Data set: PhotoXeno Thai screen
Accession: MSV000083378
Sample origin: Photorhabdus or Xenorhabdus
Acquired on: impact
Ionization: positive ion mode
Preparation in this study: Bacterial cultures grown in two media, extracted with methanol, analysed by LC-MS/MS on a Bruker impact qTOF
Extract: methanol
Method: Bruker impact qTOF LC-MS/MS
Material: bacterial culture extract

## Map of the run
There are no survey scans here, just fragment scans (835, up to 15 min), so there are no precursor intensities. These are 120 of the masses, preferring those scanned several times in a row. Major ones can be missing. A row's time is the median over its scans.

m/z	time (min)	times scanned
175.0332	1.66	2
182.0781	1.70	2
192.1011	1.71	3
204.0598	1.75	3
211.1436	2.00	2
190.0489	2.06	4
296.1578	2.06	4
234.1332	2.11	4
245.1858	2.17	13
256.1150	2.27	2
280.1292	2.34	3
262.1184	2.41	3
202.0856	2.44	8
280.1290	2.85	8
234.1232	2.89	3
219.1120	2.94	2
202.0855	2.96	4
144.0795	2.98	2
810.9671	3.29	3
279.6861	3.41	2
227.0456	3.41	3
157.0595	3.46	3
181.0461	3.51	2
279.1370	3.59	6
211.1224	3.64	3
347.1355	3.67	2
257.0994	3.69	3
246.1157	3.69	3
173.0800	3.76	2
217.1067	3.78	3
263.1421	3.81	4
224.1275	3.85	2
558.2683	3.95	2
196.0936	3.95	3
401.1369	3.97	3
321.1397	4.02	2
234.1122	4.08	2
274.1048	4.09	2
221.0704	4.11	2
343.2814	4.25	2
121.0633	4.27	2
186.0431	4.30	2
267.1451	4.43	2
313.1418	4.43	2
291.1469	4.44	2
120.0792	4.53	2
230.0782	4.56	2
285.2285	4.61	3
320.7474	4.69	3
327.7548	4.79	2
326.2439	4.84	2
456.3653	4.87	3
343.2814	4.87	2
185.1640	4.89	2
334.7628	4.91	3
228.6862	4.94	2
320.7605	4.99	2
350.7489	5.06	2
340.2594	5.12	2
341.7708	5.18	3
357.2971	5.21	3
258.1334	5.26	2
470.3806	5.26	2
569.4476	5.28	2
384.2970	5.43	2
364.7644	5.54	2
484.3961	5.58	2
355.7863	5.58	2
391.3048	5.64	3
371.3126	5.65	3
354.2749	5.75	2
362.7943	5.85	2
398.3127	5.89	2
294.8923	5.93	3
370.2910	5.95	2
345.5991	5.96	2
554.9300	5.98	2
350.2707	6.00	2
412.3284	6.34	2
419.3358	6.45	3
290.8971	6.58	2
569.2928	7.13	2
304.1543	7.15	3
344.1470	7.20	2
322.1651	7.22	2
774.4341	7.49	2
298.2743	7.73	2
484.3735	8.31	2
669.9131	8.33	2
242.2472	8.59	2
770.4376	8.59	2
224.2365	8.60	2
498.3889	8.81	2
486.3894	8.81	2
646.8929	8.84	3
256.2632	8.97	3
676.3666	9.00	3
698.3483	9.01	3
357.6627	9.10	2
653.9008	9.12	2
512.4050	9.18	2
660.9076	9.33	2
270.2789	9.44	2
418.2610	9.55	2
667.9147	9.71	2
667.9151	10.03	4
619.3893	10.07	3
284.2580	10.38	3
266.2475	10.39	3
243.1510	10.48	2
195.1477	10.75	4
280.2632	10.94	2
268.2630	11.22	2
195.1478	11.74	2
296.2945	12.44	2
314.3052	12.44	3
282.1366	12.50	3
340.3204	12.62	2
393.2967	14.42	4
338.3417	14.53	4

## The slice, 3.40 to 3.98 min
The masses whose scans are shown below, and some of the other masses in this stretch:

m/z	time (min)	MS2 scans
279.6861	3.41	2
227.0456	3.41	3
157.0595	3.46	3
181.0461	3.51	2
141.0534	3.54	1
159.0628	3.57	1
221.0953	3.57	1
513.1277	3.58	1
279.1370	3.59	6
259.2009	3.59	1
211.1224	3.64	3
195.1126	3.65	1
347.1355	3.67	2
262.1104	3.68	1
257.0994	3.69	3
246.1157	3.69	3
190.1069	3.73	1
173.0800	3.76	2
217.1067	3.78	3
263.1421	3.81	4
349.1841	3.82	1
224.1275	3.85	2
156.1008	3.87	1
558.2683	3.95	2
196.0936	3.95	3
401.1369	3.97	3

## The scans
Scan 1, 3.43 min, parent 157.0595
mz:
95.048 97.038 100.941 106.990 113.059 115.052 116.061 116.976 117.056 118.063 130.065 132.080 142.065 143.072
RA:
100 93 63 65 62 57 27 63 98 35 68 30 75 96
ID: Neutral losses: C2H4O2 to 97.038. Formula: undetermined. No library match.

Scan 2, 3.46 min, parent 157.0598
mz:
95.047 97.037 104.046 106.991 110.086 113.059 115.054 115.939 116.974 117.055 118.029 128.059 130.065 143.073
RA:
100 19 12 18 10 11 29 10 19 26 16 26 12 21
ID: Candidate ion formulas, none certain: C6H9N2O3+ 0.39. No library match.

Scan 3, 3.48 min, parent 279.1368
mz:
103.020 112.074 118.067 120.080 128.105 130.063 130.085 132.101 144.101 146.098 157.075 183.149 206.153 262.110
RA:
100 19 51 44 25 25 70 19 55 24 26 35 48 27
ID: Neutral losses: NH3 to 262.110. Candidate ion formulas, none certain: C11H23N2O4S+ 0.39. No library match.

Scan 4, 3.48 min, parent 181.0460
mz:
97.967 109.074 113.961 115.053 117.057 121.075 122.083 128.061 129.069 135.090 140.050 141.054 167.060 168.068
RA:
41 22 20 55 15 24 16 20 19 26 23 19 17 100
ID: Formula: undetermined. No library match.

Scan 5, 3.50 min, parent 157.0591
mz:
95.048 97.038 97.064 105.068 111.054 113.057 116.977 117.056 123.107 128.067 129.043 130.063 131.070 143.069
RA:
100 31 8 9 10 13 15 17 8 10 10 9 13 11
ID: Neutral losses: C2H4O2 to 97.038. Candidate ion formulas, none certain: C6H9N2O3+ 0.57. Top candidate: [M+H]+ of C6H8N2O3. If C6H9N2O3+: assigned ions: 111.054 C5H7N2O+, 97.038 C4H5N2O+. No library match.

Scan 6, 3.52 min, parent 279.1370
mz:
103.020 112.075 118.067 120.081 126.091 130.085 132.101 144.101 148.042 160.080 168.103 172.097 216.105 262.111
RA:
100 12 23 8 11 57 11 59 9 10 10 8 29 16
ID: Best ion formula, uncertain: C11H23N2O4S+. Confidence 0.59.
Assigned peaks: m/z 262.111 C11H20NO4S+ (loss of NH3); m/z 216.105 C10H18NO2S+ (loss of CH5NO2); m/z 172.097 C8H14NO3+; m/z 160.080 C7H14NOS+; m/z 148.042 C5H10NO2S+; m/z 144.101 C7H14NO2+; m/z 132.101 C6H14NO2+; m/z 130.085 C6H12NO2+; m/z 126.091 C7H12NO+; m/z 120.081 C8H10N+; m/z 118.067 C5H12NS+; m/z 112.075 C6H10NO+; m/z 103.020 C4H7OS+

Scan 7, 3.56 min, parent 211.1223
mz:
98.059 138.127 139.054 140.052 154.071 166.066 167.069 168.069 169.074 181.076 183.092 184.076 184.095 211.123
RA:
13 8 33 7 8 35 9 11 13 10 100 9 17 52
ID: Best ion formula, uncertain: C14H15N2+. Confidence 0.77.
Assigned peaks: m/z 211.123 C14H15N2+ (precursor); m/z 183.092 C12H11N2+ (loss of C2H4); m/z 181.076 C12H9N2+ (loss of C2H6); m/z 169.074 C11H9N2+ (loss of C3H6); m/z 166.066 C12H8N+ (loss of C2H7N); m/z 139.054 C11H7+ (loss of C3H8N2)

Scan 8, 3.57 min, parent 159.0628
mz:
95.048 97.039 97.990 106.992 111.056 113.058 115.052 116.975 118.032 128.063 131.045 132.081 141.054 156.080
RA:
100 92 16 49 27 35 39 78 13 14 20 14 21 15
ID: Best ion formula, uncertain: C7H11O4+. This ion alone may not settle the call. Some main peaks are unassigned, so the spectrum may be mixed.

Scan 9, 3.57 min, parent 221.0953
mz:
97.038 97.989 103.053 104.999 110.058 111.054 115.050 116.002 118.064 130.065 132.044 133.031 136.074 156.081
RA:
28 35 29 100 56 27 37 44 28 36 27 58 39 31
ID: Formula: undetermined. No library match.

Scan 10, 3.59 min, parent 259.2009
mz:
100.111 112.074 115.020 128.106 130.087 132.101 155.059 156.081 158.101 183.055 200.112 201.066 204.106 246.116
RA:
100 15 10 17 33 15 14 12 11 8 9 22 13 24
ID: Fragments with one fitting formula: 100.111 C6H14N+. Candidate ion formulas, none certain: C13H27N2O3+ 0.21. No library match.

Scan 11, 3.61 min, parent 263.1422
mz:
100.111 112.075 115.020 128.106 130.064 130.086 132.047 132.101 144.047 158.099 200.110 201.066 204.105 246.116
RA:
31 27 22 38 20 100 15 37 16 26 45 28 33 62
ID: Neutral losses: NH3 to 246.116. Candidate ion formulas, none certain: C11H23N2O3S+ 0.58. Top candidate: [M+H]+ of C11H22N2O3S. If C11H23N2O3S+: peaks explained: 246.116 C11H20NO3S+, 204.105 C9H18NO2S+, 200.110 C10H18NOS+, 158.099 C8H16NS+, 144.047 C6H10NOS+, 132.101 C6H14NO2+, 132.047 C5H10NOS+, 130.086 C6H12NO2+, 130.064 C9H8N+, 128.106 C7H14NO+, 115.020 C5H7OS+, 112.075 C6H10NO+, 100.111 C6H14N+. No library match.

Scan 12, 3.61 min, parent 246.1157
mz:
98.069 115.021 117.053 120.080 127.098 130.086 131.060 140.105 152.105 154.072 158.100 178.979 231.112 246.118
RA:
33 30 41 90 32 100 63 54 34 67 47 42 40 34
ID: Fragments with one fitting formula: 117.053 C5H9O3+. Formula: undetermined. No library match.

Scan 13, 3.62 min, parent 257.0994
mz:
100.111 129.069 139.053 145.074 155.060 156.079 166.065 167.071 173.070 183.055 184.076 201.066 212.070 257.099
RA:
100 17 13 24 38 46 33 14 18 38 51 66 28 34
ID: Formula: undetermined. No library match.

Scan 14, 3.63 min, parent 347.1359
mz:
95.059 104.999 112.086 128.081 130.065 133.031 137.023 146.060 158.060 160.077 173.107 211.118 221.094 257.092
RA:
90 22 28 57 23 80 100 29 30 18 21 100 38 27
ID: Best ion formula, uncertain: C16H19N4O5+. Confidence 0.51.
Candidates for C16H18N4O5 [M+H]+, with the chance of each: CC1OC(c2cccc(O)c2O)=NC1C(=O)N(O)CCc1c[nH]cn1 (0.23); OPV, CC1ON(CCc2cnc[nH]2)C(=O)C1NC(=O)c1cccc(O)c1O (0.20); other (0.57)
Assigned peaks: m/z 257.092 C14H13N2O3+ (loss of C2H6N2O2); m/z 211.118 C9H15N4O2+; m/z 173.107 C11H13N2+; m/z 158.060 C10H8NO+; m/z 146.060 C9H8NO+; m/z 137.023 C7H5O3+; m/z 130.065 C9H8N+; m/z 128.081 C5H10N3O+; m/z 112.086 C5H10N3+; m/z 95.059 C5H7N2+

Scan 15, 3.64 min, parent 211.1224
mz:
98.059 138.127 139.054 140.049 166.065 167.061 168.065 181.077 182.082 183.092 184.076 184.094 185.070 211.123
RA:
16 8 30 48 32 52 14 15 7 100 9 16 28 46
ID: Best ion formula, uncertain: C14H15N2+. Confidence 0.77.
Assigned peaks: m/z 211.123 C14H15N2+ (precursor); m/z 183.092 C12H11N2+ (loss of C2H4); m/z 181.077 C12H9N2+ (loss of C2H6); m/z 167.061 C11H7N2+ (loss of C3H8); m/z 166.065 C12H8N+ (loss of C2H7N); m/z 140.049 C10H6N+ (loss of C4H9N); m/z 139.054 C11H7+ (loss of C3H8N2)

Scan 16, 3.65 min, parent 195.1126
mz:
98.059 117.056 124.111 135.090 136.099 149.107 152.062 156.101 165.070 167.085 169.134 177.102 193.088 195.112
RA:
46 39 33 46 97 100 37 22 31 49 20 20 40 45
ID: Likely formula C10H14N2O2 ([M+H]+, ion C10H15N2O2+). Confidence 0.81.
Candidates for C10H14N2O2 [M+H]+, with the chance of each: 3-ethyl-4-(1H-imidazol-5-ylmethyl)oxolan-2-one, CCC1C(=O)OCC1Cc1cnc[nH]1 (0.10); other (0.90)
Assigned peaks: m/z 195.112 C10H15N2O2+ (precursor); m/z 177.102 C10H13N2O+ (loss of H2O); m/z 156.101 C8H14NO2+ (loss of C2HN); m/z 149.107 C9H13N2+ (loss of CH2O2); m/z 135.090 C8H11N2+ (loss of C2H4O2); m/z 124.111 C8H14N+ (loss of C2HNO2); m/z 98.059 C5H8NO+ (loss of C5H7NO)

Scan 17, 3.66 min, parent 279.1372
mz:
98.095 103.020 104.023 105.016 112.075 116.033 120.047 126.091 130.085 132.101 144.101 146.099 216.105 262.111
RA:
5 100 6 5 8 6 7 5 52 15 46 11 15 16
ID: Neutral losses: NH3 to 262.111. Candidate ion formulas, none certain: C11H23N2O4S+ 0.53. Top candidate: [M+H]+ of C11H22N2O4S. If C11H23N2O4S+: fragments: 262.111 C11H20NO4S+, 216.105 C10H18NO2S+, 146.099 C7H16NS+, 144.101 C7H14NO2+, 132.101 C6H14NO2+, 130.085 C6H12NO2+, 126.091 C7H12NO+, 120.047 C4H10NOS+, 116.033 C4H6NO3+, 112.075 C6H10NO+, 105.016 C3H5O4+, 103.020 C4H7OS+, 98.095 C6H12N+. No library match.

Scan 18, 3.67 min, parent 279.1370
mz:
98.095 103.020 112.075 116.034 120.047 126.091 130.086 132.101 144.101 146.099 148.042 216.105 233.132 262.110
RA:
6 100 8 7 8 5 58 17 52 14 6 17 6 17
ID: Neutral losses: NH3 to 262.110. Candidate ion formulas, none certain: C11H23N2O4S+ 0.55. Top candidate: [M+H]+ of C11H22N2O4S. If C11H23N2O4S+: assigned ions: 262.110 C11H20NO4S+, 233.132 C10H21N2O2S+, 216.105 C10H18NO2S+, 148.042 C5H10NO2S+, 146.099 C7H16NS+, 144.101 C7H14NO2+, 132.101 C6H14NO2+, 130.086 C6H12NO2+, 126.091 C7H12NO+, 120.047 C4H10NOS+, 116.034 C4H6NO3+, 112.075 C6H10NO+, 103.020 C4H7OS+, 98.095 C6H12N+. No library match.

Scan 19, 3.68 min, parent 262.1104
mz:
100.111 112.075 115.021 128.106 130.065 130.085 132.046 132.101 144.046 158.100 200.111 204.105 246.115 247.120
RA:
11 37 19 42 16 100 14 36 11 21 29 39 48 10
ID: Fragments with one fitting formula: 100.111 C6H14N+. Candidate ion formulas, none certain: C11H20NO4S+ 0.30. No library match.

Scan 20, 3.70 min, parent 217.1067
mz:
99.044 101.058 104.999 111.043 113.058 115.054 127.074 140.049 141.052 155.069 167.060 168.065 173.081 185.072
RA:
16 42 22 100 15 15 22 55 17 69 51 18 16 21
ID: Best ion formula, uncertain: C9H14N4NaO+. A better scan would help confirm this.

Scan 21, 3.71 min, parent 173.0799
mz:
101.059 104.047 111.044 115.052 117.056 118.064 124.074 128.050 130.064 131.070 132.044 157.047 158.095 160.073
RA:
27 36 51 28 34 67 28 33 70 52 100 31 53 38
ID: Composition C8H13O4+; not identified further. A better scan would help confirm this. Some main peaks are unassigned, so the spectrum may be mixed.

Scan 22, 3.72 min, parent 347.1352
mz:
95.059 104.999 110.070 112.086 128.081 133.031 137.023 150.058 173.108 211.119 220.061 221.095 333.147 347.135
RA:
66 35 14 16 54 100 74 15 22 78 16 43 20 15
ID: Best ion formula, uncertain: C16H19N4O5+. Confidence 0.51.
Candidates for C16H18N4O5 [M+H]+, with the chance of each: CC1OC(c2cccc(O)c2O)=NC1C(=O)N(O)CCc1c[nH]cn1 (0.23); OPV, CC1ON(CCc2cnc[nH]2)C(=O)C1NC(=O)c1cccc(O)c1O (0.20); other (0.57)
Assigned peaks: m/z 347.135 C16H19N4O5+ (precursor); m/z 220.061 C11H10NO4+; m/z 211.119 C9H15N4O2+; m/z 173.108 C11H13N2+; m/z 137.023 C7H5O3+; m/z 128.081 C5H10N3O+; m/z 112.086 C5H10N3+; m/z 110.070 C5H8N3+; m/z 95.059 C5H7N2+

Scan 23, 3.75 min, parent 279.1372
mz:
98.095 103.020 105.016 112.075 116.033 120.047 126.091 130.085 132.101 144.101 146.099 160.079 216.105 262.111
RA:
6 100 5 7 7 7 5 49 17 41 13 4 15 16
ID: Neutral losses: NH3 to 262.111. Candidate ion formulas, none certain: C11H23N2O4S+ 0.51. Top candidate: [M+H]+ of C11H22N2O4S. If C11H23N2O4S+: assigned ions: 262.111 C11H20NO4S+, 216.105 C10H18NO2S+, 160.079 C7H14NOS+, 146.099 C7H16NS+, 144.101 C7H14NO2+, 132.101 C6H14NO2+, 130.085 C6H12NO2+, 126.091 C7H12NO+, 120.047 C4H10NOS+, 116.033 C4H6NO3+, 112.075 C6H10NO+, 103.020 C4H7OS+, 98.095 C6H12N+. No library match.

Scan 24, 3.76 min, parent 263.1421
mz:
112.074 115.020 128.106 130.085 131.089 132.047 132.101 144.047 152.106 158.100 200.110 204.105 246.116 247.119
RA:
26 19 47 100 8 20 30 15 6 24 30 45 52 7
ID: Neutral losses: NH3 to 246.116. Candidate ion formulas, none certain: C11H23N2O3S+ 0.75. Top candidate: [M+H]+ of C11H22N2O3S. If C11H23N2O3S+: assigned product ions: 246.116 C11H20NO3S+, 204.105 C9H18NO2S+, 200.110 C10H18NOS+, 158.100 C8H16NS+, 152.106 C9H14NO+, 144.047 C6H10NOS+, 132.101 C6H14NO2+, 132.047 C5H10NOS+, 130.085 C6H12NO2+, 128.106 C7H14NO+, 115.020 C5H7OS+, 112.074 C6H10NO+. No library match.

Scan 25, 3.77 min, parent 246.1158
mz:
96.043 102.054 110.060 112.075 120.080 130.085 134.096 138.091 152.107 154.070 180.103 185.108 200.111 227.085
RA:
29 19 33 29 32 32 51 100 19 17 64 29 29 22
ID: Neutral losses: CH2O2 to 200.111. Fragments with one fitting formula: 102.054 C4H8NO2+. Candidate ion formulas, none certain: C11H20NO3S+ 0.33. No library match.

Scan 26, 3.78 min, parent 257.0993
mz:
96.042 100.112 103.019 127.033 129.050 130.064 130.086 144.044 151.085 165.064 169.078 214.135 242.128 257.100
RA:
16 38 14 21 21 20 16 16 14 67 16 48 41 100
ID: Best ion formula, uncertain: C10H18NaO6+. This ion alone may not settle the call. Some main peaks are unassigned, so the spectrum may be mixed.

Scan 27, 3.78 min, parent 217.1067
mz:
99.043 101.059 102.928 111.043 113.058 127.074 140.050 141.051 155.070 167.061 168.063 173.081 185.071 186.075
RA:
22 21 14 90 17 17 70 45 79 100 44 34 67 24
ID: Best ion formula, uncertain: C9H14N4NaO+. A better scan would help confirm this. Some main peaks are unassigned, so the spectrum may be mixed.

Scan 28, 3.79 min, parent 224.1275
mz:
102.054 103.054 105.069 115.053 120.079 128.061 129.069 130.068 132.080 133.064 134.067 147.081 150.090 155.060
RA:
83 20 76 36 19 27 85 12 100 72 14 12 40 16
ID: Best ion formula, uncertain: C12H18NO3+. Confidence 0.83.
Assigned peaks: m/z 150.090 C9H12NO+ (loss of C3H6O2); m/z 147.081 C10H11O+ (loss of C2H7NO2); m/z 133.064 C9H9O+ (loss of C3H9NO2); m/z 132.080 C9H10N+ (loss of C3H8O3); m/z 129.069 C10H9+; m/z 120.079 C8H10N+; m/z 115.053 C9H7+; m/z 105.069 C8H9+; m/z 103.054 C8H7+; m/z 102.054 C4H8NO2+

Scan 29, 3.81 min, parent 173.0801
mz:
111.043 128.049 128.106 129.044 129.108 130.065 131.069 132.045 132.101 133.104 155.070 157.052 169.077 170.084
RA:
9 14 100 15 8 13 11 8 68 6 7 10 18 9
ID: Best ion formula, uncertain: C8H13O4+. A better scan would help confirm this. Some main peaks are unassigned, so the spectrum may be mixed.

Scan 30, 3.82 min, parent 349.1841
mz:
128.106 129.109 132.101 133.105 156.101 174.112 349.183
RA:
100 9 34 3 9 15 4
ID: Candidate ion formulas, none certain: C17H25N4O4+ 0.11. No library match.

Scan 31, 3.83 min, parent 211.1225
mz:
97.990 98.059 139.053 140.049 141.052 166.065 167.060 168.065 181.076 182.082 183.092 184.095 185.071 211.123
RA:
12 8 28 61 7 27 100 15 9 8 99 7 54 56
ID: Best ion formula, uncertain: C14H15N2+. Confidence 0.77.
Assigned peaks: m/z 211.123 C14H15N2+ (precursor); m/z 183.092 C12H11N2+ (loss of C2H4); m/z 181.076 C12H9N2+ (loss of C2H6); m/z 167.060 C11H7N2+ (loss of C3H8); m/z 166.065 C12H8N+ (loss of C2H7N); m/z 140.049 C10H6N+ (loss of C4H9N); m/z 139.053 C11H7+ (loss of C3H8N2)

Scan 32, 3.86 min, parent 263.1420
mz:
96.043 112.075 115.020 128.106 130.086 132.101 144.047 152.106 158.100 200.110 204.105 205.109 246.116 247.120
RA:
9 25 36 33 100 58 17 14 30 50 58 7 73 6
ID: Neutral losses: NH3 to 246.116. Candidate ion formulas, none certain: C11H23N2O3S+ 0.81. Top candidate: [M+H]+ of C11H22N2O3S. If C11H23N2O3S+: fragment formulas: 246.116 C11H20NO3S+, 204.105 C9H18NO2S+, 200.110 C10H18NOS+, 158.100 C8H16NS+, 152.106 C9H14NO+, 144.047 C6H10NOS+, 132.101 C6H14NO2+, 130.086 C6H12NO2+, 128.106 C7H14NO+, 115.020 C5H7OS+, 112.075 C6H10NO+, 96.043 C5H6NO+. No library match.

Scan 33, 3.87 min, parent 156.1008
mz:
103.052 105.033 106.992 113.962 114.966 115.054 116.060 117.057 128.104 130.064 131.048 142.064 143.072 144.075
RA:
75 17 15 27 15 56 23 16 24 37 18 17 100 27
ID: Best ion formula, uncertain: C8H14NO2+. Some main peaks are unassigned, so the spectrum may be mixed.

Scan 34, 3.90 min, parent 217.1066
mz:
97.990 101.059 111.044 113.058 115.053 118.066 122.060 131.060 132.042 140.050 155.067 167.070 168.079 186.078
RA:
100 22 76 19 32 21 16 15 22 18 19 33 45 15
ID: Best ion formula, uncertain: C9H14N4NaO+. A better scan would help confirm this.

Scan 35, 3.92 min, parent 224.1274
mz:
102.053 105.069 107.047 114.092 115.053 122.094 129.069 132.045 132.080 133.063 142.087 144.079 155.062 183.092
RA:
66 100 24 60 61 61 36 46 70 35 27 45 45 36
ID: Best ion formula, uncertain: C12H18NO3+. Confidence 0.87.
Assigned peaks: m/z 144.079 C10H10N+; m/z 142.087 C7H12NO2+ (loss of C5H6O); m/z 133.063 C9H9O+ (loss of C3H9NO2); m/z 132.080 C9H10N+ (loss of C3H8O3); m/z 129.069 C10H9+; m/z 115.053 C9H7+; m/z 114.092 C6H12NO+; m/z 107.047 C7H7O+; m/z 105.069 C8H9+; m/z 102.053 C4H8NO2+

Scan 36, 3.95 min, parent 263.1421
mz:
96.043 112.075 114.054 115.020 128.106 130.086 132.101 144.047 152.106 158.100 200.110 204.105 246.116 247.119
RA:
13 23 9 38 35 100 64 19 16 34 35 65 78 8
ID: Neutral losses: NH3 to 246.116. Candidate ion formulas, none certain: C11H23N2O3S+ 0.75. Top candidate: [M+H]+ of C11H22N2O3S. If C11H23N2O3S+: assigned ions: 246.116 C11H20NO3S+, 204.105 C9H18NO2S+, 200.110 C10H18NOS+, 158.100 C8H16NS+, 152.106 C9H14NO+, 144.047 C6H10NOS+, 132.101 C6H14NO2+, 130.086 C6H12NO2+, 128.106 C7H14NO+, 115.020 C5H7OS+, 114.054 C5H8NO2+, 112.075 C6H10NO+, 96.043 C5H6NO+. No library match.

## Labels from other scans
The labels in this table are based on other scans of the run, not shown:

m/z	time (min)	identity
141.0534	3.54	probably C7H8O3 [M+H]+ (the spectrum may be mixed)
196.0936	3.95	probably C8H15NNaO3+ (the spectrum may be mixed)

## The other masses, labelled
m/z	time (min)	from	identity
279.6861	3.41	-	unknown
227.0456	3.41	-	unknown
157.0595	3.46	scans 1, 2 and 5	unknown
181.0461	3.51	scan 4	unknown
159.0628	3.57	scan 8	tentatively C7H11O4+ (the spectrum may be mixed)
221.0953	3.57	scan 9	unknown
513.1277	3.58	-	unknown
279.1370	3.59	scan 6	tentatively C11H23N2O4S+
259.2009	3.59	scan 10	unknown
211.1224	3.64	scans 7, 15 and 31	tentatively C14H15N2+
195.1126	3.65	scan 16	probably C10H14N2O2 [M+H]+
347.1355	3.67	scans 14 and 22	tentatively C16H19N4O5+
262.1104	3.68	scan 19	unknown
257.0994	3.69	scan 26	tentatively C10H18NaO6+ (the spectrum may be mixed)
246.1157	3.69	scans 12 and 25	unknown
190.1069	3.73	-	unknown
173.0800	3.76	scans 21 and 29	probably C8H13O4+ (the spectrum may be mixed)
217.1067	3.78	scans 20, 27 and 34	tentatively C9H14N4NaO+
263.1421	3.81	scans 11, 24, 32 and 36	unknown
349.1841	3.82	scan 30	unknown
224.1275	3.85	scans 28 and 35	tentatively C12H18NO3+
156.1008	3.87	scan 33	tentatively C8H14NO2+ (the spectrum may be mixed)
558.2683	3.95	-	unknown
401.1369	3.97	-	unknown